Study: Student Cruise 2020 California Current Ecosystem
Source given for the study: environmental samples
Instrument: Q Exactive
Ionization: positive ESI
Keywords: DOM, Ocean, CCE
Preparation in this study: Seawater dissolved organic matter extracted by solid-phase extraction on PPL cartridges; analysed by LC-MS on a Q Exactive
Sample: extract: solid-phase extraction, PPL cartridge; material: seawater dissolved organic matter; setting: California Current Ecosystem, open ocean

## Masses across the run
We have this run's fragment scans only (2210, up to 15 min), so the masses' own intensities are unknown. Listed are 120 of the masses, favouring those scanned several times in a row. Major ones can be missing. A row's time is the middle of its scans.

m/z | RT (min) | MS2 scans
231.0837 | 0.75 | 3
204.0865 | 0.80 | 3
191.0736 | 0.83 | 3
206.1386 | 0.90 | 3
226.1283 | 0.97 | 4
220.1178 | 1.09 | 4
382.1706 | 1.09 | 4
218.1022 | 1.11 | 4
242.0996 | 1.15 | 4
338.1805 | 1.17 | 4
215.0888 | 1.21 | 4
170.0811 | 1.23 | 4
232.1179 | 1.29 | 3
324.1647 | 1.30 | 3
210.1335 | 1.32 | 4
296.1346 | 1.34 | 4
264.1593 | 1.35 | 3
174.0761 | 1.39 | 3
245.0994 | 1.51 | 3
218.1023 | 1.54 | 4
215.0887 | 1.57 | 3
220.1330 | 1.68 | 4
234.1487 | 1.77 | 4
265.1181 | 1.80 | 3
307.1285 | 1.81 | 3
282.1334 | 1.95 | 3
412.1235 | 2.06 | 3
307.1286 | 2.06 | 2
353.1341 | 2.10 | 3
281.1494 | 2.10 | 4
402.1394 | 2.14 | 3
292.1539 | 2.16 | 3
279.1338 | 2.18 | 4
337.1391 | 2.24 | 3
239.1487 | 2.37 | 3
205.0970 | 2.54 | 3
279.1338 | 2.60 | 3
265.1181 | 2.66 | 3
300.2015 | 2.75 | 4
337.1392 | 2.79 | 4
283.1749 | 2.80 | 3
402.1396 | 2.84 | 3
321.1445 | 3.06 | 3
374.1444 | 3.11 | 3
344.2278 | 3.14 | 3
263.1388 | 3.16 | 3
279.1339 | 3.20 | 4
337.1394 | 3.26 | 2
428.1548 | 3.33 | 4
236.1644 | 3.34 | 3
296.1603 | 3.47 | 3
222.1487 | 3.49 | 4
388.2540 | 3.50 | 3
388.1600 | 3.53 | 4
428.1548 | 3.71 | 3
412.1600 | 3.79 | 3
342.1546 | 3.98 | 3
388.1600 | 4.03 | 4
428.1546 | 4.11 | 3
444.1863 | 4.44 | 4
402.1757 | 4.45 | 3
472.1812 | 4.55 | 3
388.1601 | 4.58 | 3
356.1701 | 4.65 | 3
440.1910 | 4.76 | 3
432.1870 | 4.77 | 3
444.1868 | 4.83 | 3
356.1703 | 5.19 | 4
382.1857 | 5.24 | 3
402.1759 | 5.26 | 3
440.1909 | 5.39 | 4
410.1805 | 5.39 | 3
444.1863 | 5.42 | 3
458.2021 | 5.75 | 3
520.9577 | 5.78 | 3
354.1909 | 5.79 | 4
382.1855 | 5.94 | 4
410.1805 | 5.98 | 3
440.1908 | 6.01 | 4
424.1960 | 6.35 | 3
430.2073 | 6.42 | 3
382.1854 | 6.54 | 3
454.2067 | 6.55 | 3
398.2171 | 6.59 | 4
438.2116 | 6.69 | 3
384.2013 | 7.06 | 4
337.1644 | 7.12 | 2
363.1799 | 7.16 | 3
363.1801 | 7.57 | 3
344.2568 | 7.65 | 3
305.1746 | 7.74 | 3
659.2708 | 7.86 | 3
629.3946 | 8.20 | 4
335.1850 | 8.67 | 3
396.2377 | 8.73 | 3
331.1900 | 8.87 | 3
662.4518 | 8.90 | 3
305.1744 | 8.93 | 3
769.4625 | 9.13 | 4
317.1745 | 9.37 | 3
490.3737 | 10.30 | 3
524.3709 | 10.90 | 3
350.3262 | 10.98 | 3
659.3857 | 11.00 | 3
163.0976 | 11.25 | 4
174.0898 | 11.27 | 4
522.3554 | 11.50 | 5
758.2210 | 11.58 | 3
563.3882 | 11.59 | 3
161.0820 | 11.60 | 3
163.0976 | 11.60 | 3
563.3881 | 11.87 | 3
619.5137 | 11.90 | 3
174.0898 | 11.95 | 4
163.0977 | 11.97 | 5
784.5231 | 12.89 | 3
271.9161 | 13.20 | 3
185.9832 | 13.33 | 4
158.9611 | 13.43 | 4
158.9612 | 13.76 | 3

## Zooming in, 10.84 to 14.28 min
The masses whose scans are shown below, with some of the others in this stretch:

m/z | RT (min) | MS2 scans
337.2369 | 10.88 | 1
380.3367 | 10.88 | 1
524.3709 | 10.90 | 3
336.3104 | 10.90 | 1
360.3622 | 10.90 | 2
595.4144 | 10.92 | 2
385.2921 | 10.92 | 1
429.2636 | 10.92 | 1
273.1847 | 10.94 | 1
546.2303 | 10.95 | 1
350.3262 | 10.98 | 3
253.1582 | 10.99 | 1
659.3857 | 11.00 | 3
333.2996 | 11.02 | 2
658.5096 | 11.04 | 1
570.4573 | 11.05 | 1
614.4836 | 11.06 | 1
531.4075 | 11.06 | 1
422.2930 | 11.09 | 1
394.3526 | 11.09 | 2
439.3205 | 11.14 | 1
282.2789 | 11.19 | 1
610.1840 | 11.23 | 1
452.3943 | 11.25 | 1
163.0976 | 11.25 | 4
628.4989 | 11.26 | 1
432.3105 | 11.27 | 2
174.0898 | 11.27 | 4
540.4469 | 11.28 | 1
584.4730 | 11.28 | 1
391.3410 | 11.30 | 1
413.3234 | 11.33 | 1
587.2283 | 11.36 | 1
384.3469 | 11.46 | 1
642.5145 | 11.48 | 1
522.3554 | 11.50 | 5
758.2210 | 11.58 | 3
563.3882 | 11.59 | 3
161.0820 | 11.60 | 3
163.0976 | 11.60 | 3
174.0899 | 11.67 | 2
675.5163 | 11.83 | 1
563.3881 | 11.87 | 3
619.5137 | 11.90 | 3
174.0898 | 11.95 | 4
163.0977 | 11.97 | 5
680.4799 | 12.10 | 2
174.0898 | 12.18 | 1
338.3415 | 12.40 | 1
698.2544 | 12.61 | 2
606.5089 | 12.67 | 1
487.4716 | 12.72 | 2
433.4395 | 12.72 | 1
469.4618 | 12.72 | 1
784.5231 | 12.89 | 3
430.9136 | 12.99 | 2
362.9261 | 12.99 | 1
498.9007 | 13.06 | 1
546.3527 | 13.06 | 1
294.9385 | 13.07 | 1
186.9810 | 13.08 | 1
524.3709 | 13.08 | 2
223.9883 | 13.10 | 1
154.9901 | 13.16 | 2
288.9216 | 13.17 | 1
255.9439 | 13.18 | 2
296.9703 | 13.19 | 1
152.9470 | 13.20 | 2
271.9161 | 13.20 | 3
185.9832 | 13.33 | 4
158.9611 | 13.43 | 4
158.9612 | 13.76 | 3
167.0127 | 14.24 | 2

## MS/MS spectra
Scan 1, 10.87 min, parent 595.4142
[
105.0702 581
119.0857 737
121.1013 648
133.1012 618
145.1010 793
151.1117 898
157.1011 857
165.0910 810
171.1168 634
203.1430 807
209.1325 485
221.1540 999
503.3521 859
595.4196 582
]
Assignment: By mass alone: 133.1012 C10H13+, 121.1013 C9H13+, 119.0857 C9H11+, 105.0702 C8H9+.

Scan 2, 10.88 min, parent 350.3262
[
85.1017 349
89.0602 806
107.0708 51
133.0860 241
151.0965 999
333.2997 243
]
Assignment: Tentatively 2-[2-(2-tridecoxyethoxy)ethoxy]ethanol, CCCCCCCCCCCCCOCCOCCOCCO or a related isomer (C19H40O4, [M+NH4]+). Estimated probability 0.57. Class: Organooxygen compounds.
Peaks:
85.1017 = C6H13+
107.0708 = C4H11O3+
151.0965 = C6H15O4+

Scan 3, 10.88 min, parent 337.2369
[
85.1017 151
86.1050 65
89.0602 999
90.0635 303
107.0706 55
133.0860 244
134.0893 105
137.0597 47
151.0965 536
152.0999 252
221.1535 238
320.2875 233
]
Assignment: Ion C20H33O4+, likely [M+H]+ of C20H32O4; structure open. Estimated probability 0.84.
Peaks:
85.1017 = C6H13+
107.0706 = C4H11O3+
137.0597 = C8H9O2+
151.0965 = C6H15O4+
221.1535 = C14H21O2+

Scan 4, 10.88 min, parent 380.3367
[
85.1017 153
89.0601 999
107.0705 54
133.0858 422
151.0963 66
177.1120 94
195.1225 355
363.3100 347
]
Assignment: [M+NH4]+ of C20H42O5; probably 3,6,9,12-Tetraoxatetracosan-1-ol, CCCCCCCCCCCCOCCOCCOCCOCCO or a near isomer. Estimated probability 0.83. Class: Organooxygen compounds.
Peaks:
85.1017 = C6H13+
107.0705 = C4H11O3+
151.0963 = C6H15O4+
195.1225 = C8H19O5+

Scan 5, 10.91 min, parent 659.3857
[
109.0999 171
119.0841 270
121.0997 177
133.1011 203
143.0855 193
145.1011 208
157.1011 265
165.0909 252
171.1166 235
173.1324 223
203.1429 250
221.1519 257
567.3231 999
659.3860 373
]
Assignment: By mass alone: 143.0855 C11H11+, 133.1011 C10H13+.

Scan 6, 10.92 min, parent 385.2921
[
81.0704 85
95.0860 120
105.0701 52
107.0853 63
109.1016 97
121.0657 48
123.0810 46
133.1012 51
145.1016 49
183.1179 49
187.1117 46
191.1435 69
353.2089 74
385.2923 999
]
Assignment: Elutes with scan 4, and together they fit one molecule, C20H42O5, as [M+NH4]+ there and [M+Na]+ here. Tentatively 3,6,9,12-Tetraoxatetracosan-1-ol, CCCCCCCCCCCCOCCOCCOCCOCCO or a related isomer (C20H42O5, [M+Na]+). Estimated probability 0.61. Class: Organooxygen compounds. Another ion of the same compound would help confirm this.
Peaks:
81.0704 = C6H9+
95.0860 = C7H11+
105.0701 = C8H9+
107.0853 = C8H11+
109.1016 = C8H13+
121.0657 = C8H9O+
123.0810 = C8H11O+
133.1012 = C10H13+
145.1016 = C11H13+
191.1435 = C13H19O+
385.2923 = precursor

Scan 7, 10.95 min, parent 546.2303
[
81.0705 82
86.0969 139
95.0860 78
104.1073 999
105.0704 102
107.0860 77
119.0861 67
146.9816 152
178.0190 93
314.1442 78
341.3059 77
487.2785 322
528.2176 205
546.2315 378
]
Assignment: By mass alone: 119.0861 C9H11+, 107.0860 C8H11+, 105.0704 C8H9+, 104.1073 C5H14NO+, 95.0860 C7H11+, 86.0969 C5H12N+, 81.0705 C6H9+. Commonly read as 104.1073 (choline), though other structures fit.

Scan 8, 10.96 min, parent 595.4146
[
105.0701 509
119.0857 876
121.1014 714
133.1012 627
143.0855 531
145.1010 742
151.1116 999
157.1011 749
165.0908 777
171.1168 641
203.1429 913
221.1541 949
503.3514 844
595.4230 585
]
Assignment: By mass alone: 143.0855 C11H11+, 133.1012 C10H13+, 121.1014 C9H13+, 119.0857 C9H11+, 105.0701 C8H9+.

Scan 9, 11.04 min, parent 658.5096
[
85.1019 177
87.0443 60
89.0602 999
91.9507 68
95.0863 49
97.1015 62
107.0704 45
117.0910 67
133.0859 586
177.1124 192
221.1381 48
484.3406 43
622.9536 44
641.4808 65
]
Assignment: Tentatively C13-Alcohol-10-ethoxylate, CCCCCCCCCCCCCOCCOCCOCCOCCOCCOCCOCCOCCOCCOCCO or a related isomer (C33H68O11, [M+NH4]+). Estimated probability 0.52. Class: Organooxygen compounds.
Chance of each structure for C33H68O11 [M+NH4]+:
C13-Alcohol-10-ethoxylate, CCCCCCCCCCCCCOCCOCCOCCOCCOCCOCCOCCOCCOCCOCCO (0.41)
CC(C)CCCCCCCCCCOCCOCCOCCOCCOCCOCCOCCOCCOCCOCCO (0.05)
none of these (0.54)
Peaks:
85.1019 = C6H13+
87.0443 = C4H7O2+
89.0602 = C4H9O2+
95.0863 = C7H11+
97.1015 = C7H13+
107.0704 = C4H11O3+
117.0910 = C6H13O2+
133.0859 = C6H13O3+
177.1124 = C8H17O4+
221.1381 = C10H21O5+

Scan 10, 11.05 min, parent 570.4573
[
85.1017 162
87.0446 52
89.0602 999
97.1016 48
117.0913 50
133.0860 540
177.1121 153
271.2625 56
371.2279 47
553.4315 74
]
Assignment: Ion C29H64NO9+, likely [M+NH4]+ of C29H60O9; structure open. Estimated probability 0.98. Class: Organooxygen compounds.
Chance of each structure for C29H60O9 [M+NH4]+:
CCCCCCCCCCCCCOCCOCCOCCOCCOCCOCCOCCOCCO (0.24)
CCCCCCCCCCCCOCCOCCOCCOCCOCCOCCOCCOCCOC (0.04)
CC(C)CCCCCCCCCCOCCOCCOCCOCCOCCOCCOCCOCCO (0.03)
none of these (0.69)
Peaks:
85.1017 = C6H13+
87.0446 = C4H7O2+
89.0602 = C4H9O2+
97.1016 = C7H13+
117.0913 = C6H13O2+
133.0860 = C6H13O3+
177.1121 = C8H17O4+
371.2279 = C16H35O9+
553.4315 = C29H61O9+ (NH3 lost)

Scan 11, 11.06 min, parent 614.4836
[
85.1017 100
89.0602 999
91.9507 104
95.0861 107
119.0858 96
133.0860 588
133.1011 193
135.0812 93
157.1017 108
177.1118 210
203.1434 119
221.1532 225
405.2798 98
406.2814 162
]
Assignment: Ion formula probably C31H68NO10+. Estimated probability 0.61.
Chance of each structure for C31H64O10 [M+NH4]+:
CCCCCCCCCCCCCOCCOCCOCCOCCOCCOCCOCCOCCOCCO (0.13)
none of these (0.87)
Peaks:
85.1017 = C6H13+
89.0602 = C4H9O2+
95.0861 = C7H11+
119.0858 = C9H11+
133.0860 = C6H13O3+
133.1011 = C10H13+
135.0812 = C9H11O+
157.1017 = C12H13+
177.1118 = C8H17O4+
203.1434 = C14H19O+

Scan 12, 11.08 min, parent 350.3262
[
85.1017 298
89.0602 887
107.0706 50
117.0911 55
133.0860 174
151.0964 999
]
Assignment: Tentatively 2-[2-(2-tridecoxyethoxy)ethoxy]ethanol, CCCCCCCCCCCCCOCCOCCOCCO or a related isomer (C19H40O4, [M+NH4]+). Estimated probability 0.56. Class: Organooxygen compounds.
Peaks:
85.1017 = C6H13+
107.0706 = C4H11O3+
117.0911 = C6H13O2+
151.0964 = C6H15O4+

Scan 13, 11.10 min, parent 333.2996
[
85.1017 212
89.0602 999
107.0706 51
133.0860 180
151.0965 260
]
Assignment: This mass peaks at the same time as that of scan 2, and together they fit one molecule, C19H40O4, as [M+NH4]+ there and [M+H]+ here. Tentatively 2-[2-(2-tridecoxyethoxy)ethoxy]ethanol, CCCCCCCCCCCCCOCCOCCOCCO or a related isomer (C19H40O4, [M+H]+). Estimated probability 0.62. Class: Organooxygen compounds.
Peaks:
85.1017 = C6H13+
107.0706 = C4H11O3+
151.0965 = C6H15O4+

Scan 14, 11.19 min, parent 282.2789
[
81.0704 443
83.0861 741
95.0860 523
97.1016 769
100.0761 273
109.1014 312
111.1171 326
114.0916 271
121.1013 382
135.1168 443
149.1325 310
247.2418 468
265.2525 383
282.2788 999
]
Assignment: A weak lead: FA 18:1 amide, C18H35NO, [M+H]+. Estimated probability 0.52.
Peaks:
81.0704 = C6H9+
83.0861 = C6H11+
95.0860 = C7H11+
97.1016 = C7H13+
100.0761 = C5H10NO+
109.1014 = C8H13+
111.1171 = C8H15+
114.0916 = C6H12NO+
121.1013 = C9H13+
135.1168 = C10H15+
149.1325 = C11H17+
247.2418 = C18H31+ (H2O + NH3 lost)
265.2525 = C18H33O+ (NH3 lost)
282.2788 = precursor

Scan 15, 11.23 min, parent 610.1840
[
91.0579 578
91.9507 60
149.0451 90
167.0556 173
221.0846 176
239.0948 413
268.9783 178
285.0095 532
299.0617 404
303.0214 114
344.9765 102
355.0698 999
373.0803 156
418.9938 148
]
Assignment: Likely siloxane background ion. Estimated probability 0.95.

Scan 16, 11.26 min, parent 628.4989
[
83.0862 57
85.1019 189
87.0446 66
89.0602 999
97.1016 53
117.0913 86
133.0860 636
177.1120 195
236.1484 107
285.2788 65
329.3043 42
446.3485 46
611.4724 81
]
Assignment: Tentatively CCCCCCCCCCCCCCOCCOCCOCCOCCOCCOCCOCCOCCOCCO or a related isomer (C32H66O10, [M+NH4]+). Estimated probability 0.68. Class: Organooxygen compounds.
Peaks:
83.0862 = C6H11+
85.1019 = C6H13+
87.0446 = C4H7O2+
89.0602 = C4H9O2+
97.1016 = C7H13+
117.0913 = C6H13O2+
133.0860 = C6H13O3+
177.1120 = C8H17O4+
285.2788 = C18H37O2+

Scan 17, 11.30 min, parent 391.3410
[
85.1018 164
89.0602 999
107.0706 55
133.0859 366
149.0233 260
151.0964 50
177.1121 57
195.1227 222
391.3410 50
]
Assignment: [M+H]+ of C22H46O5; probably 2-[2-[2-(2-tetradecoxyethoxy)ethoxy]ethoxy]ethanol, CCCCCCCCCCCCCCOCCOCCOCCOCCO or a near isomer. Estimated probability 0.71. Class: Organooxygen compounds.
Peaks:
85.1018 = C6H13+
107.0706 = C4H11O3+
151.0964 = C6H15O4+
195.1227 = C8H19O5+
391.3410 = precursor

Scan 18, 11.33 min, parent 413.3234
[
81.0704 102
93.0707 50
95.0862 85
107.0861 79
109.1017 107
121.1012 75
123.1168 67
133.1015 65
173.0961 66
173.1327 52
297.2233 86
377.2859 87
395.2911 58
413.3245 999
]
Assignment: Comes out with scan 17, and the two masses fit one molecule, C22H46O5, as [M+H]+ there and [M+Na]+ here. Tentatively 2-[2-[2-(2-tetradecoxyethoxy)ethoxy]ethoxy]ethanol, CCCCCCCCCCCCCCOCCOCCOCCOCCO or a related isomer (C22H46O5, [M+Na]+). Estimated probability 0.63. Class: Organooxygen compounds. Another ion of the same compound would help confirm this.
Peaks:
81.0704 = C6H9+
93.0707 = C7H9+
95.0862 = C7H11+
107.0861 = C8H11+
109.1017 = C8H13+
121.1012 = C9H13+
123.1168 = C9H15+
133.1015 = C10H13+
173.1327 = C13H17+
413.3245 = precursor

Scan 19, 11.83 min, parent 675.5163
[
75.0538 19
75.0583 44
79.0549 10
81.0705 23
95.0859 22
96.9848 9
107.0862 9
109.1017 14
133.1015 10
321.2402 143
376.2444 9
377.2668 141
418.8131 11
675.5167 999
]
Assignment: Ion formula probably C39H72NaO7+.
Peaks:
79.0549 = C6H7+
81.0705 = C6H9+
95.0859 = C7H11+
107.0862 = C8H11+
109.1017 = C8H13+
133.1015 = C10H13+
321.2402 = C18H34NaO3+
377.2668 = C21H38NaO4+
675.5167 = precursor

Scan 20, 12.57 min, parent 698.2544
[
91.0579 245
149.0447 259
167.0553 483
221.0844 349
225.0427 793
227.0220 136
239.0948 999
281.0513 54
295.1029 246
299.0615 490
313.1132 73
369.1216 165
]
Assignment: Likely siloxane background ion. Estimated probability 0.95.

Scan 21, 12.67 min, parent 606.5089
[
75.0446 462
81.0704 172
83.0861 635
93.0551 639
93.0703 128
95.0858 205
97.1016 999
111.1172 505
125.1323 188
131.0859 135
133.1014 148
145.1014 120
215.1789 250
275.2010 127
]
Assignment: Ion formula probably C37H68NO5+.
Peaks:
75.0446 = C3H7O2+
81.0704 = C6H9+
83.0861 = C6H11+
93.0551 = C3H9O3+
93.0703 = C7H9+
95.0858 = C7H11+
97.1016 = C7H13+
111.1172 = C8H15+
125.1323 = C9H17+
131.0859 = C10H11+
133.1014 = C10H13+
145.1014 = C11H13+
275.2010 = C18H27O2+

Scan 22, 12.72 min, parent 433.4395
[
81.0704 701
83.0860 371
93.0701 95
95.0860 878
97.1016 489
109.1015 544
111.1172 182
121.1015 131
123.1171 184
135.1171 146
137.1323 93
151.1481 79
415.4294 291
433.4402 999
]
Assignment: The ion is C30H57O+. Estimated probability 0.98.
Peaks:
81.0704 = C6H9+
83.0860 = C6H11+
93.0701 = C7H9+
95.0860 = C7H11+
97.1016 = C7H13+
109.1015 = C8H13+
111.1172 = C8H15+
121.1015 = C9H13+
123.1171 = C9H15+
135.1171 = C10H15+
137.1323 = C10H17+
151.1481 = C11H19+
433.4402 = precursor

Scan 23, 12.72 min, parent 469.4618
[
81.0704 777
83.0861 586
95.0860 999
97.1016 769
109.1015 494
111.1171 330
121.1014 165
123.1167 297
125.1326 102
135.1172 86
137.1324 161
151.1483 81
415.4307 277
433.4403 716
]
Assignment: Ion C30H61O3+, likely [M+H]+ of C30H60O3; structure open. Estimated probability 0.74. Class: Fatty Acyls.
Peaks:
81.0704 = C6H9+
83.0861 = C6H11+
95.0860 = C7H11+
97.1016 = C7H13+
109.1015 = C8H13+
111.1171 = C8H15+
121.1014 = C9H13+
123.1167 = C9H15+
125.1326 = C9H17+
135.1172 = C10H15+
137.1324 = C10H17+
151.1483 = C11H19+
415.4307 = C30H55+ (3 H2O lost)
433.4403 = C30H57O+ (2 H2O lost)

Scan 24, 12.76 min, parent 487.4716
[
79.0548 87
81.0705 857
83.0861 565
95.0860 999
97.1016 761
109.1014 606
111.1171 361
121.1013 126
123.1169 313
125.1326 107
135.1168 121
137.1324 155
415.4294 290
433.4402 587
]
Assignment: Tentatively triacontane-1,3,27,29-tetrol, CC(O)CC(O)CCCCCCCCCCCCCCCCCCCCCCCC(O)CCO or a related isomer (C30H62O4, [M+H]+). Estimated probability 0.51. Class: Fatty Acyls.
Chance of each structure for C30H62O4 [M+H]+:
triacontane-1,3,27,29-tetrol, CC(O)CC(O)CCCCCCCCCCCCCCCCCCCCCCCC(O)CCO (0.15)
none of these (0.85)
Peaks:
79.0548 = C6H7+
81.0705 = C6H9+
83.0861 = C6H11+
95.0860 = C7H11+
97.1016 = C7H13+
109.1014 = C8H13+
111.1171 = C8H15+
121.1013 = C9H13+
123.1169 = C9H15+
125.1326 = C9H17+
135.1168 = C10H15+
137.1324 = C10H17+

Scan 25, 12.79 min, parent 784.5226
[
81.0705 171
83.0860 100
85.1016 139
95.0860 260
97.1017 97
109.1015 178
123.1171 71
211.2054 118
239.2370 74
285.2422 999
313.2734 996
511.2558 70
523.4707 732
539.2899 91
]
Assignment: SQDG 14:0_16:0, C39H74O12S, [M+NH4]+; sulfoquinovosyldiacylglycerol by its class-specific fragments.
Peaks:
81.0705 = C6H9+
83.0860 = C6H11+
85.1016 = C6H13+
95.0860 = C7H11+
97.1017 = C7H13+
109.1015 = C8H13+
123.1171 = C9H15+
211.2054 = C14H27O+
239.2370 = C16H31O+
539.2899 = C25H47O10S+

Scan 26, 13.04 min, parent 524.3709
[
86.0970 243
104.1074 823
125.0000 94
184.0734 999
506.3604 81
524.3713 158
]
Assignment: Lipid: LPC 18:0 (C26H54NO7P, [M+H]+).
Peaks:
86.0970 = C5H12N+
104.1074 = C5H14NO+
125.0000 = C2H6O4P+
184.0734 = C5H15NO4P+
506.3604 = C26H53NO6P+ (H2O lost)
524.3713 = precursor

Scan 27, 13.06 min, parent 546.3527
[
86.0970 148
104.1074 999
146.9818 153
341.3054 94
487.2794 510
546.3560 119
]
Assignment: Elutes with scan 26, and together they fit one molecule, C26H54NO7P, as [M+H]+ there and [M+Na]+ here. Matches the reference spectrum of LPC 18:0: C26H54NO7P, ion [M+Na]+. Belongs to lysophosphatidylcholine.
Peaks:
86.0970 = C5H12N+
104.1074 = C5H14NO+
146.9818 = C2H5NaO4P+
341.3054 = C21H41O3+
546.3560 = precursor

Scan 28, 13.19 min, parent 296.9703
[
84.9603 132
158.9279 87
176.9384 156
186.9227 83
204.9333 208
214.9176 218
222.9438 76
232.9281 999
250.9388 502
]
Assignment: Likely inorganic or metal-containing ion. Estimated probability 0.80.

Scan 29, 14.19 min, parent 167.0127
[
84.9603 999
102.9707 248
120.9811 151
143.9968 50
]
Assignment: Likely inorganic or metal-containing ion. Estimated probability 0.80.

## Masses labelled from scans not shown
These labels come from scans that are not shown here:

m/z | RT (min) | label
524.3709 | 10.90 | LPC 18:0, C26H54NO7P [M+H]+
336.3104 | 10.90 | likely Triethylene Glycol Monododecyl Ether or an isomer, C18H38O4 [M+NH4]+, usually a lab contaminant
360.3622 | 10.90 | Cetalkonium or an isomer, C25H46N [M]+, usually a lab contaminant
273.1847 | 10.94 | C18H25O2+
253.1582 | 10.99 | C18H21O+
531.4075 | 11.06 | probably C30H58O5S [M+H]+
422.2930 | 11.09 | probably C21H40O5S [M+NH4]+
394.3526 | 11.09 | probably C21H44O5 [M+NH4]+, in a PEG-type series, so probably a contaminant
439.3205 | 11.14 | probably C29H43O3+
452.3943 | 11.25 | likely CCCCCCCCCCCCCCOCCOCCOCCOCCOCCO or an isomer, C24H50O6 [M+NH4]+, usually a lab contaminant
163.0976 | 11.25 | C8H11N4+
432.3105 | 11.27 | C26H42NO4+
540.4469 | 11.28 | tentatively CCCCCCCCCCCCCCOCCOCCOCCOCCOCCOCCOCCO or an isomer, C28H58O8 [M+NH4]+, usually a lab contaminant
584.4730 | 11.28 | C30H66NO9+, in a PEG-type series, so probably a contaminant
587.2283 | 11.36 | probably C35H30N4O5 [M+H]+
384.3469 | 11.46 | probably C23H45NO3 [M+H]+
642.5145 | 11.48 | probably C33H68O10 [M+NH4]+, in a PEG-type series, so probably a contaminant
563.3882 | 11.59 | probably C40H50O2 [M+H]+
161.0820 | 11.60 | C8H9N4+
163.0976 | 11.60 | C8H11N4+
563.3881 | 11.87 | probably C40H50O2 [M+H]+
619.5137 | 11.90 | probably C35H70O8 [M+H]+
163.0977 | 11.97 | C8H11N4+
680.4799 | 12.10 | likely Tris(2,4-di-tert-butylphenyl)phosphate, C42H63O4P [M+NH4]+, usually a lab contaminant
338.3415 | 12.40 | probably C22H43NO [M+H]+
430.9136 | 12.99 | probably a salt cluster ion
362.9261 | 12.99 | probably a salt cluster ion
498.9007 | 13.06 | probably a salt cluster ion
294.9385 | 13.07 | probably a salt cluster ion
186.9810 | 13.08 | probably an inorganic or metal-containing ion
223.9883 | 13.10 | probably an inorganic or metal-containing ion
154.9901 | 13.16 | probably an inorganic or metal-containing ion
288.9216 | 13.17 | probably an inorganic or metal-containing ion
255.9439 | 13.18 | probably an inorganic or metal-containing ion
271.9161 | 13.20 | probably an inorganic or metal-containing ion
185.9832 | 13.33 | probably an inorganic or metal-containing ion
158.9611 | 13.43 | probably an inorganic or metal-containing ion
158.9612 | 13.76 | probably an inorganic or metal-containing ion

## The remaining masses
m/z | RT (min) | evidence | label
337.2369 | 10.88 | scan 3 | probably C20H32O4 [M+H]+
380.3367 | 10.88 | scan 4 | likely 3,6,9,12-Tetraoxatetracosan-1-ol or an isomer, C20H42O5 [M+NH4]+, usually a lab contaminant
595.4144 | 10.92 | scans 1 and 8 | not assigned
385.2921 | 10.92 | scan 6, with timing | probably [M+Na]+ of the molecule that gives 380.3367 (likely 3,6,9,12-Tetraoxatetracosan-1-ol or an isomer), usually a lab contaminant
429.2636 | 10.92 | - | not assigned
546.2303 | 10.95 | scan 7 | not assigned
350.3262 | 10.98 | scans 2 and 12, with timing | probably [M+NH4]+ of the molecule that gives 333.2996 (tentatively 2-[2-(2-tridecoxyethoxy)ethoxy]ethanol or an isomer), usually a lab contaminant
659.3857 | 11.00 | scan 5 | not assigned
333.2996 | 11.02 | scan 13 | tentatively 2-[2-(2-tridecoxyethoxy)ethoxy]ethanol or an isomer, C19H40O4 [M+H]+, usually a lab contaminant
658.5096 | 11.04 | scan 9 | tentatively C13-Alcohol-10-ethoxylate or an isomer, C33H68O11 [M+NH4]+, usually a lab contaminant
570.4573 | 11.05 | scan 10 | probably C29H60O9 [M+NH4]+, in a PEG-type series, so probably a contaminant
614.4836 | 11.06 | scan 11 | tentatively C31H68NO10+, in a PEG-type series, so probably a contaminant
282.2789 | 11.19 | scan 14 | tentatively FA 18:1 amide, C18H35NO [M+H]+, usually a lab contaminant
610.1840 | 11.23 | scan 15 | probably a siloxane background ion
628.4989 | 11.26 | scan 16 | tentatively CCCCCCCCCCCCCCOCCOCCOCCOCCOCCOCCOCCOCCOCCO or an isomer, C32H66O10 [M+NH4]+, usually a lab contaminant
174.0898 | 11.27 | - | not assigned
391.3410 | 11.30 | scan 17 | likely 2-[2-[2-(2-tetradecoxyethoxy)ethoxy]ethoxy]ethanol or an isomer, C22H46O5 [M+H]+, usually a lab contaminant
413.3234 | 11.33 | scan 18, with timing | probably [M+Na]+ of the molecule that gives 391.3410 (C22H46O5), usually a lab contaminant
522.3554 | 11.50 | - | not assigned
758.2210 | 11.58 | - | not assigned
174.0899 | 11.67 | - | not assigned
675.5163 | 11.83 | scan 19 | tentatively C39H72NaO7+
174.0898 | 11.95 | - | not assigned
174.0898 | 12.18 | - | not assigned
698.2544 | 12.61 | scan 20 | probably a siloxane background ion
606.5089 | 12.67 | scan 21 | tentatively C37H68NO5+
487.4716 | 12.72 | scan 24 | tentatively triacontane-1,3,27,29-tetrol or an isomer, C30H62O4 [M+H]+
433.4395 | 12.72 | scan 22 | C30H57O+
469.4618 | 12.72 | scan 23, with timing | probably [M+H-H2O]+ of the molecule that gives 487.4716 (tentatively triacontane-1,3,27,29-tetrol or an isomer)
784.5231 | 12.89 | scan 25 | SQDG 14:0_16:0, C39H74O12S [M+NH4]+
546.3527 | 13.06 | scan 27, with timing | probably [M+Na]+ of the molecule that gives 524.3709 (LPC 18:0)
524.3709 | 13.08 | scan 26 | LPC 18:0, C26H54NO7P [M+H]+
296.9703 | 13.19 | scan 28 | probably an inorganic or metal-containing ion
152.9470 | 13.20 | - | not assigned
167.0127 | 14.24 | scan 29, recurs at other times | probably an inorganic or metal-containing ion (perhaps background, or a peak's tail)

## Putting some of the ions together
- At 10.88 min, 2 masses probably come from one molecule, likely 3,6,9,12-Tetraoxatetracosan-1-ol or an isomer (C20H42O5), usually a lab contaminant: 380.3367 [M+NH4]+ and 385.2921 [M+Na]+.
- At 11.02 min, 2 masses probably come from one molecule, tentatively 2-[2-(2-tridecoxyethoxy)ethoxy]ethanol or an isomer (C19H40O4), usually a lab contaminant: 333.2996 [M+H]+ and 350.3262 [M+NH4]+.
- At 11.30 min, 2 masses probably come from one molecule, likely 2-[2-[2-(2-tetradecoxyethoxy)ethoxy]ethoxy]ethanol or an isomer (C22H46O5), usually a lab contaminant: 391.3410 [M+H]+ and 413.3234 [M+Na]+.
- At 12.72 min, 2 masses probably come from one molecule, tentatively triacontane-1,3,27,29-tetrol or an isomer (C30H62O4): 487.4716 [M+H]+ and 469.4618 [M+H-H2O]+.
- At 13.08 min, 2 masses probably come from one molecule, LPC 18:0 (C26H54NO7P): 524.3709 [M+H]+ and 546.3527 [M+Na]+.